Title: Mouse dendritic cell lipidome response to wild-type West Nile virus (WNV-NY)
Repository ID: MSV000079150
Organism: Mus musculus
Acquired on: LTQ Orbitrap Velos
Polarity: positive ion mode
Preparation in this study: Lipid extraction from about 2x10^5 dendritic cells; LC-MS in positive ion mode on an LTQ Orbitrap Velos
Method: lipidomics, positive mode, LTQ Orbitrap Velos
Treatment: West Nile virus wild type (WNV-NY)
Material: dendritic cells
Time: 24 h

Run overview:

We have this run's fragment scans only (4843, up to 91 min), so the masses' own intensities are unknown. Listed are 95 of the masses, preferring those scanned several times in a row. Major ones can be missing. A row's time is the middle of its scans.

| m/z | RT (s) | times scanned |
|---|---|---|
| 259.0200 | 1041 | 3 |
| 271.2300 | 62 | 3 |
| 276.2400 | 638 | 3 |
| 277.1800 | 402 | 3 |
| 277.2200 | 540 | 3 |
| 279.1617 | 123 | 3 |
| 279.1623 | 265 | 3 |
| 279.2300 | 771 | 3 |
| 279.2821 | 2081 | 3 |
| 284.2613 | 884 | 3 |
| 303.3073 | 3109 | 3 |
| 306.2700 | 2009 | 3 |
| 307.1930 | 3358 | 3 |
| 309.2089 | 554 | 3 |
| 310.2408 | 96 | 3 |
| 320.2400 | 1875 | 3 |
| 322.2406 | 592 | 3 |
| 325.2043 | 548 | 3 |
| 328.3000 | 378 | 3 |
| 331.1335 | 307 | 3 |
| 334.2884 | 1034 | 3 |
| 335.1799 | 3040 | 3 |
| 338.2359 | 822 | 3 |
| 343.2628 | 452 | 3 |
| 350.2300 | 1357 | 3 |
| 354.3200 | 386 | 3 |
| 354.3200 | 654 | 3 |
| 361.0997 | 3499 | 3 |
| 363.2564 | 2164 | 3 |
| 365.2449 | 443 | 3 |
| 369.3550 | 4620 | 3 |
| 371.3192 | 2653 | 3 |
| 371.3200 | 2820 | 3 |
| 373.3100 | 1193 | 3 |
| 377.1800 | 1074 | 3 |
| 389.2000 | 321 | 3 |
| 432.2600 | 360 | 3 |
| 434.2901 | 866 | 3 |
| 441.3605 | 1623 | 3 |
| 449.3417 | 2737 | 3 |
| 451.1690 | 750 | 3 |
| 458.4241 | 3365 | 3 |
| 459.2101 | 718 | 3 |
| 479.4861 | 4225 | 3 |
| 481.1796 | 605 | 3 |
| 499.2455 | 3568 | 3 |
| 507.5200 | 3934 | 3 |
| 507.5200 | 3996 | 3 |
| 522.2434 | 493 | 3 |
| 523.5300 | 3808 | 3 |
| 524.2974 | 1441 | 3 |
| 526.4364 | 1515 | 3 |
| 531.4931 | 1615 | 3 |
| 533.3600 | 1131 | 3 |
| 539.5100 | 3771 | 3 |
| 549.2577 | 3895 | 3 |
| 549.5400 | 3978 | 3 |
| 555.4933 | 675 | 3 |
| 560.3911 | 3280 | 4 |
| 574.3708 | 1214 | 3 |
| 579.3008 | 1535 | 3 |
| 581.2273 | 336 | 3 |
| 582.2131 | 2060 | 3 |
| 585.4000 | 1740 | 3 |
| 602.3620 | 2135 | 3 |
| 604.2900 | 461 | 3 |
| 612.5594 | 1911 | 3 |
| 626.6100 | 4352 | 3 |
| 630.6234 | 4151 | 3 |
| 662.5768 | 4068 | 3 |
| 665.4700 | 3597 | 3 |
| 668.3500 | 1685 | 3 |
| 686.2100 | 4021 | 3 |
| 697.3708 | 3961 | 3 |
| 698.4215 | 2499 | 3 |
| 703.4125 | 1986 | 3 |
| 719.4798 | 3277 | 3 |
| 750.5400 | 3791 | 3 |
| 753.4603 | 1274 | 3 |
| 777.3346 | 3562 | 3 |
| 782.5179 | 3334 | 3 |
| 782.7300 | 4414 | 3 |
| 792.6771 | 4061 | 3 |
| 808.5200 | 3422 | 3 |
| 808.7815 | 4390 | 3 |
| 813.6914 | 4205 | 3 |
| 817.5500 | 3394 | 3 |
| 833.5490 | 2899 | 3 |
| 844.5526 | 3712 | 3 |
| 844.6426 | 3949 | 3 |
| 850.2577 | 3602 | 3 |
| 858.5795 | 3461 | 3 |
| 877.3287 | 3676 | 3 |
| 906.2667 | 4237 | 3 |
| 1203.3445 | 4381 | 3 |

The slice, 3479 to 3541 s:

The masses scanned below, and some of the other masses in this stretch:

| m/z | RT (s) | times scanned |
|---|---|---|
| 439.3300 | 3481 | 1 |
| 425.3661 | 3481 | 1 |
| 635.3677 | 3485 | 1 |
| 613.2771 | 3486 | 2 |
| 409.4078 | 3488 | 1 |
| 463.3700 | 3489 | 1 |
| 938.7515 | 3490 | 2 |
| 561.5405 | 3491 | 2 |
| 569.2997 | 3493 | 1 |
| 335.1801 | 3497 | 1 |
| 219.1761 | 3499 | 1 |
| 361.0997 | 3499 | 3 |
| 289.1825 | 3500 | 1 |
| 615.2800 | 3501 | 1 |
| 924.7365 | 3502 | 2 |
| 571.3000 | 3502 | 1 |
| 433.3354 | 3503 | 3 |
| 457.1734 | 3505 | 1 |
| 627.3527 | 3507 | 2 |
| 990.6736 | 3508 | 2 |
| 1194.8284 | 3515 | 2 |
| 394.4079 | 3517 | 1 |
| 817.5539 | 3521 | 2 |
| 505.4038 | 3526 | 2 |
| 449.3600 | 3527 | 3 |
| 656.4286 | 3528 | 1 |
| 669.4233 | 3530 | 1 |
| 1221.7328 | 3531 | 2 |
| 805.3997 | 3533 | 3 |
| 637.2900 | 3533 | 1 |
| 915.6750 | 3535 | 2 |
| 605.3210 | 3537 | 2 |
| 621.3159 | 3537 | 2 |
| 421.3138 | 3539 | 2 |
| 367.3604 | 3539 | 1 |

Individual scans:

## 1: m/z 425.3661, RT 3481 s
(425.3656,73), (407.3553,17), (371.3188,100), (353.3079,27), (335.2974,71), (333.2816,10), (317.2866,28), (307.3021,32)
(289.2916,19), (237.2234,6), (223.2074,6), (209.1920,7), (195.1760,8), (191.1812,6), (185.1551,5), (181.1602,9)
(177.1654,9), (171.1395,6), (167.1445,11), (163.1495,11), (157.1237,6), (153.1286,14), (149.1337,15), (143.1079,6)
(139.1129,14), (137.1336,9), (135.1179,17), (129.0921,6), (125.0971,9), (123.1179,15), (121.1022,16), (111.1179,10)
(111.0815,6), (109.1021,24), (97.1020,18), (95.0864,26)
Ion formula C26H49O4+; adduct and structure open.
Peaks: 425.3656 precursor; 407.3553 C26H47O3+; 371.3188 C22H43O4+; 353.3079 C22H41O3+; 335.2974 C22H39O2+; 307.3021 C21H39O+; 289.2916 C21H37+; 237.2234 C16H29O+; 223.2074 C15H27O+; 209.1920 C14H25O+; 195.1760 C13H23O+; 191.1812 C14H23+; 185.1551 C11H21O2+; 181.1602 C12H21O+; 177.1654 C13H21+; 171.1395 C10H19O2+; 167.1445 C11H19O+; 163.1495 C12H19+; 157.1237 C9H17O2+; 153.1286 C10H17O+; 149.1337 C11H17+; 143.1079 C8H15O2+; 139.1129 C9H15O+; 137.1336 C10H17+; 135.1179 C10H15+; 129.0921 C7H13O2+; 125.0971 C8H13O+; 123.1179 C9H15+; 121.1022 C9H13+; 111.1179 C8H15+; 111.0815 C7H11O+; 109.1021 C8H13+; 97.1020 C7H13+; 95.0864 C7H11+

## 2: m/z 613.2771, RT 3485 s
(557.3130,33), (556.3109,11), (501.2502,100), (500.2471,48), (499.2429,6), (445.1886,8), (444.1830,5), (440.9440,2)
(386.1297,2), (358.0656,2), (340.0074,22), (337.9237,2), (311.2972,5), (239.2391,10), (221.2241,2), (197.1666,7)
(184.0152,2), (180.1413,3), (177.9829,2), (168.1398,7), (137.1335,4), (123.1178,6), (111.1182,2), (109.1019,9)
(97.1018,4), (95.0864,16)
Small ions: 168.1398 C10H18NO+, 123.1178 C9H15+, 109.1019 C8H13+, 95.0864 C7H11+.

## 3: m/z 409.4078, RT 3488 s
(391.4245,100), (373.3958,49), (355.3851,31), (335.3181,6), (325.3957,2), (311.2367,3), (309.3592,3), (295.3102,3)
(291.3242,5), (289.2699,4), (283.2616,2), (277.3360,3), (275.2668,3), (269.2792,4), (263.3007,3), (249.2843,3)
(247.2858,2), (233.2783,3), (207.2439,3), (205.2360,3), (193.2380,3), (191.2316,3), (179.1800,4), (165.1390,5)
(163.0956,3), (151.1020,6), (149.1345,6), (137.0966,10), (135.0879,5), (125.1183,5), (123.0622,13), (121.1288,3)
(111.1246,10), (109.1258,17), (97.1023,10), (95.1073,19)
Best ion formula, uncertain: C27H53O2+. A better scan would help confirm this.

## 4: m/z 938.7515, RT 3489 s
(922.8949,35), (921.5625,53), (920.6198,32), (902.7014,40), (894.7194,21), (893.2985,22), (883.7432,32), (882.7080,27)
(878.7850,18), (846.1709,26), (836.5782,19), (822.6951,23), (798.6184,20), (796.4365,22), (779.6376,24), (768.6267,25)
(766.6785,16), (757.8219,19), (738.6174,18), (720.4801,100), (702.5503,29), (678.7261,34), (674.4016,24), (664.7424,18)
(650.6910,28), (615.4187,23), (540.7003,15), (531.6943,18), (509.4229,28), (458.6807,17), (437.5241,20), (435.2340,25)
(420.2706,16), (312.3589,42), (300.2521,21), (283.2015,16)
Best ion formula, uncertain: C58H100NO8+. Another ion of the same compound would help confirm this.

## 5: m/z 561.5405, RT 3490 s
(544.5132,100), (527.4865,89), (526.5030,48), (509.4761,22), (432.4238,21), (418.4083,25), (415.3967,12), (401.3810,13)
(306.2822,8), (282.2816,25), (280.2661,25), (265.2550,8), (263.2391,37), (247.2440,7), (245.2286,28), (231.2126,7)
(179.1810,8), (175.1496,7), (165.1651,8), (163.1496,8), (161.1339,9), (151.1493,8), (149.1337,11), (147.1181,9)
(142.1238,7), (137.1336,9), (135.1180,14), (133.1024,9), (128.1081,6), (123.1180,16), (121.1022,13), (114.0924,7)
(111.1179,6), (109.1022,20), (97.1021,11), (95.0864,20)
Best ion formula, uncertain: C36H69N2O2+.
Peaks: 544.5132 C36H66NO2+; 526.5030 C36H64NO+; 432.4238 C29H54NO+; 418.4083 C28H52NO+; 415.3967 C29H51O+; 401.3810 C28H49O+; 306.2822 C20H36NO+; 282.2816 C18H36NO+; 280.2661 C18H34NO+; 265.2550 C18H33O+; 263.2391 C18H31O+; 247.2440 C18H31+; 245.2286 C18H29+; 231.2126 C17H27+; 179.1810 C13H23+; 175.1496 C13H19+; 165.1651 C12H21+; 163.1496 C12H19+; 161.1339 C12H17+; 151.1493 C11H19+; 149.1337 C11H17+; 147.1181 C11H15+; 142.1238 C8H16NO+; 137.1336 C10H17+; 135.1180 C10H15+; 133.1024 C10H13+; 128.1081 C7H14NO+; 123.1180 C9H15+; 121.1022 C9H13+; 114.0924 C6H12NO+; 111.1179 C8H15+; 109.1022 C8H13+; 97.1021 C7H13+; 95.0864 C7H11+

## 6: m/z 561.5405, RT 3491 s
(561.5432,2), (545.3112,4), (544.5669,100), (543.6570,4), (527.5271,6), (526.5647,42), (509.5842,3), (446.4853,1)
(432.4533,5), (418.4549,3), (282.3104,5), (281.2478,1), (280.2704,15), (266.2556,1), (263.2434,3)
Best ion formula, uncertain: C36H69N2O2+. A better scan would help confirm this. Much of the strong signal is not assigned to this ion.

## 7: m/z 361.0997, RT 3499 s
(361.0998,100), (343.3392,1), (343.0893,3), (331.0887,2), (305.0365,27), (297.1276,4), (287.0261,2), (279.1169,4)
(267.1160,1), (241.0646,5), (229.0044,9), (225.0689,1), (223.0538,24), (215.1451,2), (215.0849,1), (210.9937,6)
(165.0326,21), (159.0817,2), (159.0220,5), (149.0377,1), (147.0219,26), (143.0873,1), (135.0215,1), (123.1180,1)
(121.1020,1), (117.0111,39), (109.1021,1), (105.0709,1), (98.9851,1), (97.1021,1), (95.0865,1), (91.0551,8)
Reads as calcium adduct ion (CaC17H21O6+).

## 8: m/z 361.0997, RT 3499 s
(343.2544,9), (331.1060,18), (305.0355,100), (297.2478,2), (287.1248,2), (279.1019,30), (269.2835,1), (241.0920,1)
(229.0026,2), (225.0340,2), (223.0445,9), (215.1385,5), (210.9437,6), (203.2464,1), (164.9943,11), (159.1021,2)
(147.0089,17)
Neutral losses: C4H8 to 305.0355. Candidate ion formulas, none certain: C16H17N4O4S+ 0.51. The first would be C16H16N4O4S as [M+H]+. If C16H17N4O4S+: fragments: 305.0355 C12H9N4O4S+, 223.0445 C11H11O3S+.

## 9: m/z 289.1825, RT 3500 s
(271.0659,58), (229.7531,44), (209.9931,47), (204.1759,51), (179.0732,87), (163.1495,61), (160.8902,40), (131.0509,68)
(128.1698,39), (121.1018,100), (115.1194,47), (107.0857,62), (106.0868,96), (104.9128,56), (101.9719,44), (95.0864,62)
Best ion formula, uncertain: C18H25O3+.

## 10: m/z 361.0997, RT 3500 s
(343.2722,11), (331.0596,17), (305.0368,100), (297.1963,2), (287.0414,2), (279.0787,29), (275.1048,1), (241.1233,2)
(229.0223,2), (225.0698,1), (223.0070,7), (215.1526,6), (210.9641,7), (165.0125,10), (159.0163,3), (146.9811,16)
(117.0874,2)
Neutral losses: C4H8 to 305.0368. Candidate ion formulas, none certain: C16H17N4O4S+ 0.46.

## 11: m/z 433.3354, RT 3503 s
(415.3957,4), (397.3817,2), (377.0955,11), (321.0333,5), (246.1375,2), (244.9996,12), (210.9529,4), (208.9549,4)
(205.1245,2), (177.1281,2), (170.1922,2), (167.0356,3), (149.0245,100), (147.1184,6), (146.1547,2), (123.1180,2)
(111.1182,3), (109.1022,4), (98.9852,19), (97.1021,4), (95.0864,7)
Candidate ion formulas, none certain: C27H45O4+ 0.61. If C27H45O4+: assigned ions: 149.0245 C8H5O3+, 147.1184 C11H15+, 97.1021 C7H13+, 95.0864 C7H11+.

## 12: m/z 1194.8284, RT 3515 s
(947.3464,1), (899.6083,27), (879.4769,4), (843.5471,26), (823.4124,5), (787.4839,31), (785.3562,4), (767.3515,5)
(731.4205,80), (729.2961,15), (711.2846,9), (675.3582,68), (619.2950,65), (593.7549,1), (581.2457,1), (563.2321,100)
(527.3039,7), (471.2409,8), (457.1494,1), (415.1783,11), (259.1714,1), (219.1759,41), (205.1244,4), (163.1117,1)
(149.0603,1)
Best ion formula, uncertain: C73H112NO12+.
Peaks: 899.6083 C56H83O9+; 843.5471 C52H75O9+; 787.4839 C48H67O9+; 731.4205 C44H59O9+; 729.2961 C41H45O12+; 675.3582 C40H51O9+; 471.2409 C27H35O7+; 415.1783 C23H27O7+; 219.1759 C15H23O+; 205.1244 C13H17O2+

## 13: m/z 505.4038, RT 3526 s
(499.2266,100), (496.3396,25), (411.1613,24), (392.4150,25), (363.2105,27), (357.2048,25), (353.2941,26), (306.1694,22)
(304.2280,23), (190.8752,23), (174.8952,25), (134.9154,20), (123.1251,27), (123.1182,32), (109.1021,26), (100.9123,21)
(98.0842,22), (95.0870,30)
Small ions: 123.1182 C9H15+, 109.1021 C8H13+, 95.0870 C7H11+.

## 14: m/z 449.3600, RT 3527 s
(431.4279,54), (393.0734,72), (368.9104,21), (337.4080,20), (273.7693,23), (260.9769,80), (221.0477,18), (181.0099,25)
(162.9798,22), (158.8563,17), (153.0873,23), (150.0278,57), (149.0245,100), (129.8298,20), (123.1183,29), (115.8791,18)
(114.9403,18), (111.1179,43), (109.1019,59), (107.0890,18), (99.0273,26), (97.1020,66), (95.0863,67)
Small ions: 123.1183 C9H15+, 111.1179 C8H15+, 109.1019 C8H13+, 97.1020 C7H13+, 95.0863 C7H11+.

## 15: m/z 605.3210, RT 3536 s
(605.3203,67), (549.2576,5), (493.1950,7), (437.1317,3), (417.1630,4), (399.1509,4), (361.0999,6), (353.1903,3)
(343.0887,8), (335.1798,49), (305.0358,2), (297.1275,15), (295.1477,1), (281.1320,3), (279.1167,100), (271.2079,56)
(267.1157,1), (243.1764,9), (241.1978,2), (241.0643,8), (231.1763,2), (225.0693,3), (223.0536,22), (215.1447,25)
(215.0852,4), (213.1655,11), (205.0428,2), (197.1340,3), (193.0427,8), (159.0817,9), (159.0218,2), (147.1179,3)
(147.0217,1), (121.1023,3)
[M+H]+ of Bis (2,4-di-tert-butylphenyl) pentaerythritol diphosphite (C33H50O6P2); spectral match. CC(C)(C)c1ccc(OP2OCC3(CO2)COP(Oc2ccc(C(C)(C)C)cc2C(C)(C)C)OC3)c(C(C)(C)C)c1.
Peaks: 605.3203 precursor; 335.1798 C19H28O3P+; 279.1167 C15H20O3P+; 271.2079 C19H27O+; 243.1764 C17H23O+; 223.0536 C11H12O3P+; 215.1447 C15H19O+; 213.1655 C16H21+; 159.0817 C11H11O+

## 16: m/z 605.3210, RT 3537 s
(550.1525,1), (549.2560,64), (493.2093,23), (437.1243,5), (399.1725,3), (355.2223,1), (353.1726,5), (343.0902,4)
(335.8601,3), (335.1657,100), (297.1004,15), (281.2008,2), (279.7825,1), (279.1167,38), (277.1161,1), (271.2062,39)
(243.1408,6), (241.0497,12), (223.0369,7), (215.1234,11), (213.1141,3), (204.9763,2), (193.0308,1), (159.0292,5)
Ion formula C33H51O6P2+; adduct and structure open. A better scan would help confirm this.

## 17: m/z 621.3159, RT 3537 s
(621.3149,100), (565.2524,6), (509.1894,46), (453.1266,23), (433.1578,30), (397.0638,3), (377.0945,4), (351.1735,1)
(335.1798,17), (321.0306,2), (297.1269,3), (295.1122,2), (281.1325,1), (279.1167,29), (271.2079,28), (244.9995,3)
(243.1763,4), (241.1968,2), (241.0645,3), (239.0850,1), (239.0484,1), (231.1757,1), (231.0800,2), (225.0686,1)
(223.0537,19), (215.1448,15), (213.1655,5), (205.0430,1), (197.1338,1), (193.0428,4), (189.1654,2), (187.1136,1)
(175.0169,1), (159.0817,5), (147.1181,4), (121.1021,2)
Ion C33H51O7P2+, likely [M+H]+ of C33H50O7P2; structure open. Likely class: Benzene and substituted derivatives.
Peaks: 621.3149 precursor; 565.2524 C29H43O7P2+; 509.1894 C25H35O7P2+; 453.1266 C21H27O7P2+; 433.1578 C19H31O7P2+; 397.0638 C17H19O7P2+; 377.0945 C15H23O7P2+; 335.1798 C19H28O3P+; 321.0306 C11H15O7P2+; 297.1269 C15H22O4P+; 279.1167 C15H20O3P+; 271.2079 C19H27O+; 244.9995 C5H11O7P2+; 243.1763 C17H23O+; 241.1968 C18H25+; 241.0645 C11H14O4P+; 223.0537 C11H12O3P+; 215.1448 C15H19O+; 213.1655 C16H21+; 159.0817 C11H11O+; 147.1181 C11H15+

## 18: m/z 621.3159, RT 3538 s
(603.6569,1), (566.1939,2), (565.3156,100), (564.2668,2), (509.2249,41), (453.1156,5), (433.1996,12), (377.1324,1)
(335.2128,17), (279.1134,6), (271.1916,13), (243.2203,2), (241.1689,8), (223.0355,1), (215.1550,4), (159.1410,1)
Ion formula C33H51O7P2+; adduct and structure open. A better scan would help confirm this.

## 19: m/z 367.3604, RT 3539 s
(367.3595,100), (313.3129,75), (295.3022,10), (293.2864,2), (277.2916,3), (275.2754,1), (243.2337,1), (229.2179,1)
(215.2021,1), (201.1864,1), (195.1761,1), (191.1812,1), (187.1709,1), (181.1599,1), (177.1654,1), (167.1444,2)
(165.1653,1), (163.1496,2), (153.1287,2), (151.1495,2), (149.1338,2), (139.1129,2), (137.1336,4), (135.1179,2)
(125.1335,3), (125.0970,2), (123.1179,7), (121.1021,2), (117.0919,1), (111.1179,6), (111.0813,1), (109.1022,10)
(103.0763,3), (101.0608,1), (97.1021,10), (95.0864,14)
Ion formula C24H47O2+; adduct and structure open.
Peaks: 367.3595 precursor; 313.3129 C20H41O2+; 295.3022 C20H39O+; 137.1336 C10H17+; 123.1179 C9H15+; 111.1179 C8H15+; 109.1022 C8H13+; 97.1021 C7H13+; 95.0864 C7H11+

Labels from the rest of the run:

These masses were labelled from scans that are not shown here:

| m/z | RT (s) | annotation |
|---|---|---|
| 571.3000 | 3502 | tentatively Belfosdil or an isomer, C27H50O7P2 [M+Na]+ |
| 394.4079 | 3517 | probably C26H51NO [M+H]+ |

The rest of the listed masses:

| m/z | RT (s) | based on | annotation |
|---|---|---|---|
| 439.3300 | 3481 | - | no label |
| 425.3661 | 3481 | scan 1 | C26H49O4+ |
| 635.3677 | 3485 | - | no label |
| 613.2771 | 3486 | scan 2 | no label |
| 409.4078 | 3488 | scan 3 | tentatively C27H53O2+ |
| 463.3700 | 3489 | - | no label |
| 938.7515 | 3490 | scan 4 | tentatively C58H100NO8+ |
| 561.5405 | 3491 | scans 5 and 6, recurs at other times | tentatively C36H69N2O2+ (perhaps background, or a peak's tail) |
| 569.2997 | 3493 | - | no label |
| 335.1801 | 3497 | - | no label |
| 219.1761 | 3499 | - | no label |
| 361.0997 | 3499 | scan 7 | probably a calcium adduct ion |
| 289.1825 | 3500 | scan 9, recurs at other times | tentatively C18H25O3+ (perhaps background, or a peak's tail) |
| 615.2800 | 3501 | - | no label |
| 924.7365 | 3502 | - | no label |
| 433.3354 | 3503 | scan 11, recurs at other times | no label (perhaps background, or a peak's tail) |
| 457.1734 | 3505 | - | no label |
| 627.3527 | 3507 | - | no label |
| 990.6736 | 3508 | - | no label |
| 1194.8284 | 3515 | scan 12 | tentatively C73H112NO12+ |
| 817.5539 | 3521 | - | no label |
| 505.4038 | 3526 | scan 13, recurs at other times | no label (perhaps background, or a peak's tail) |
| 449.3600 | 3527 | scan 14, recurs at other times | no label (perhaps background, or a peak's tail) |
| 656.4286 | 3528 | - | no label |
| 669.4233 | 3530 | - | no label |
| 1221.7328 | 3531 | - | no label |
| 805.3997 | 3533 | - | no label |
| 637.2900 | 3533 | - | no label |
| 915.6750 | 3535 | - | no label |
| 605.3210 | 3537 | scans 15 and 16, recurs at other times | putatively Bis (2,4-di-tert-butylphenyl) pentaerythritol diphosphite, C33H50O6P2 [M+H]+, usually a lab contaminant (perhaps background, or a peak's tail) |
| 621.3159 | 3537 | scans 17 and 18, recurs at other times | probably C33H50O7P2 [M+H]+ (perhaps background, or a peak's tail) |
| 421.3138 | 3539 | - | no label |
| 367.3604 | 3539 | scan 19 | C24H47O2+ |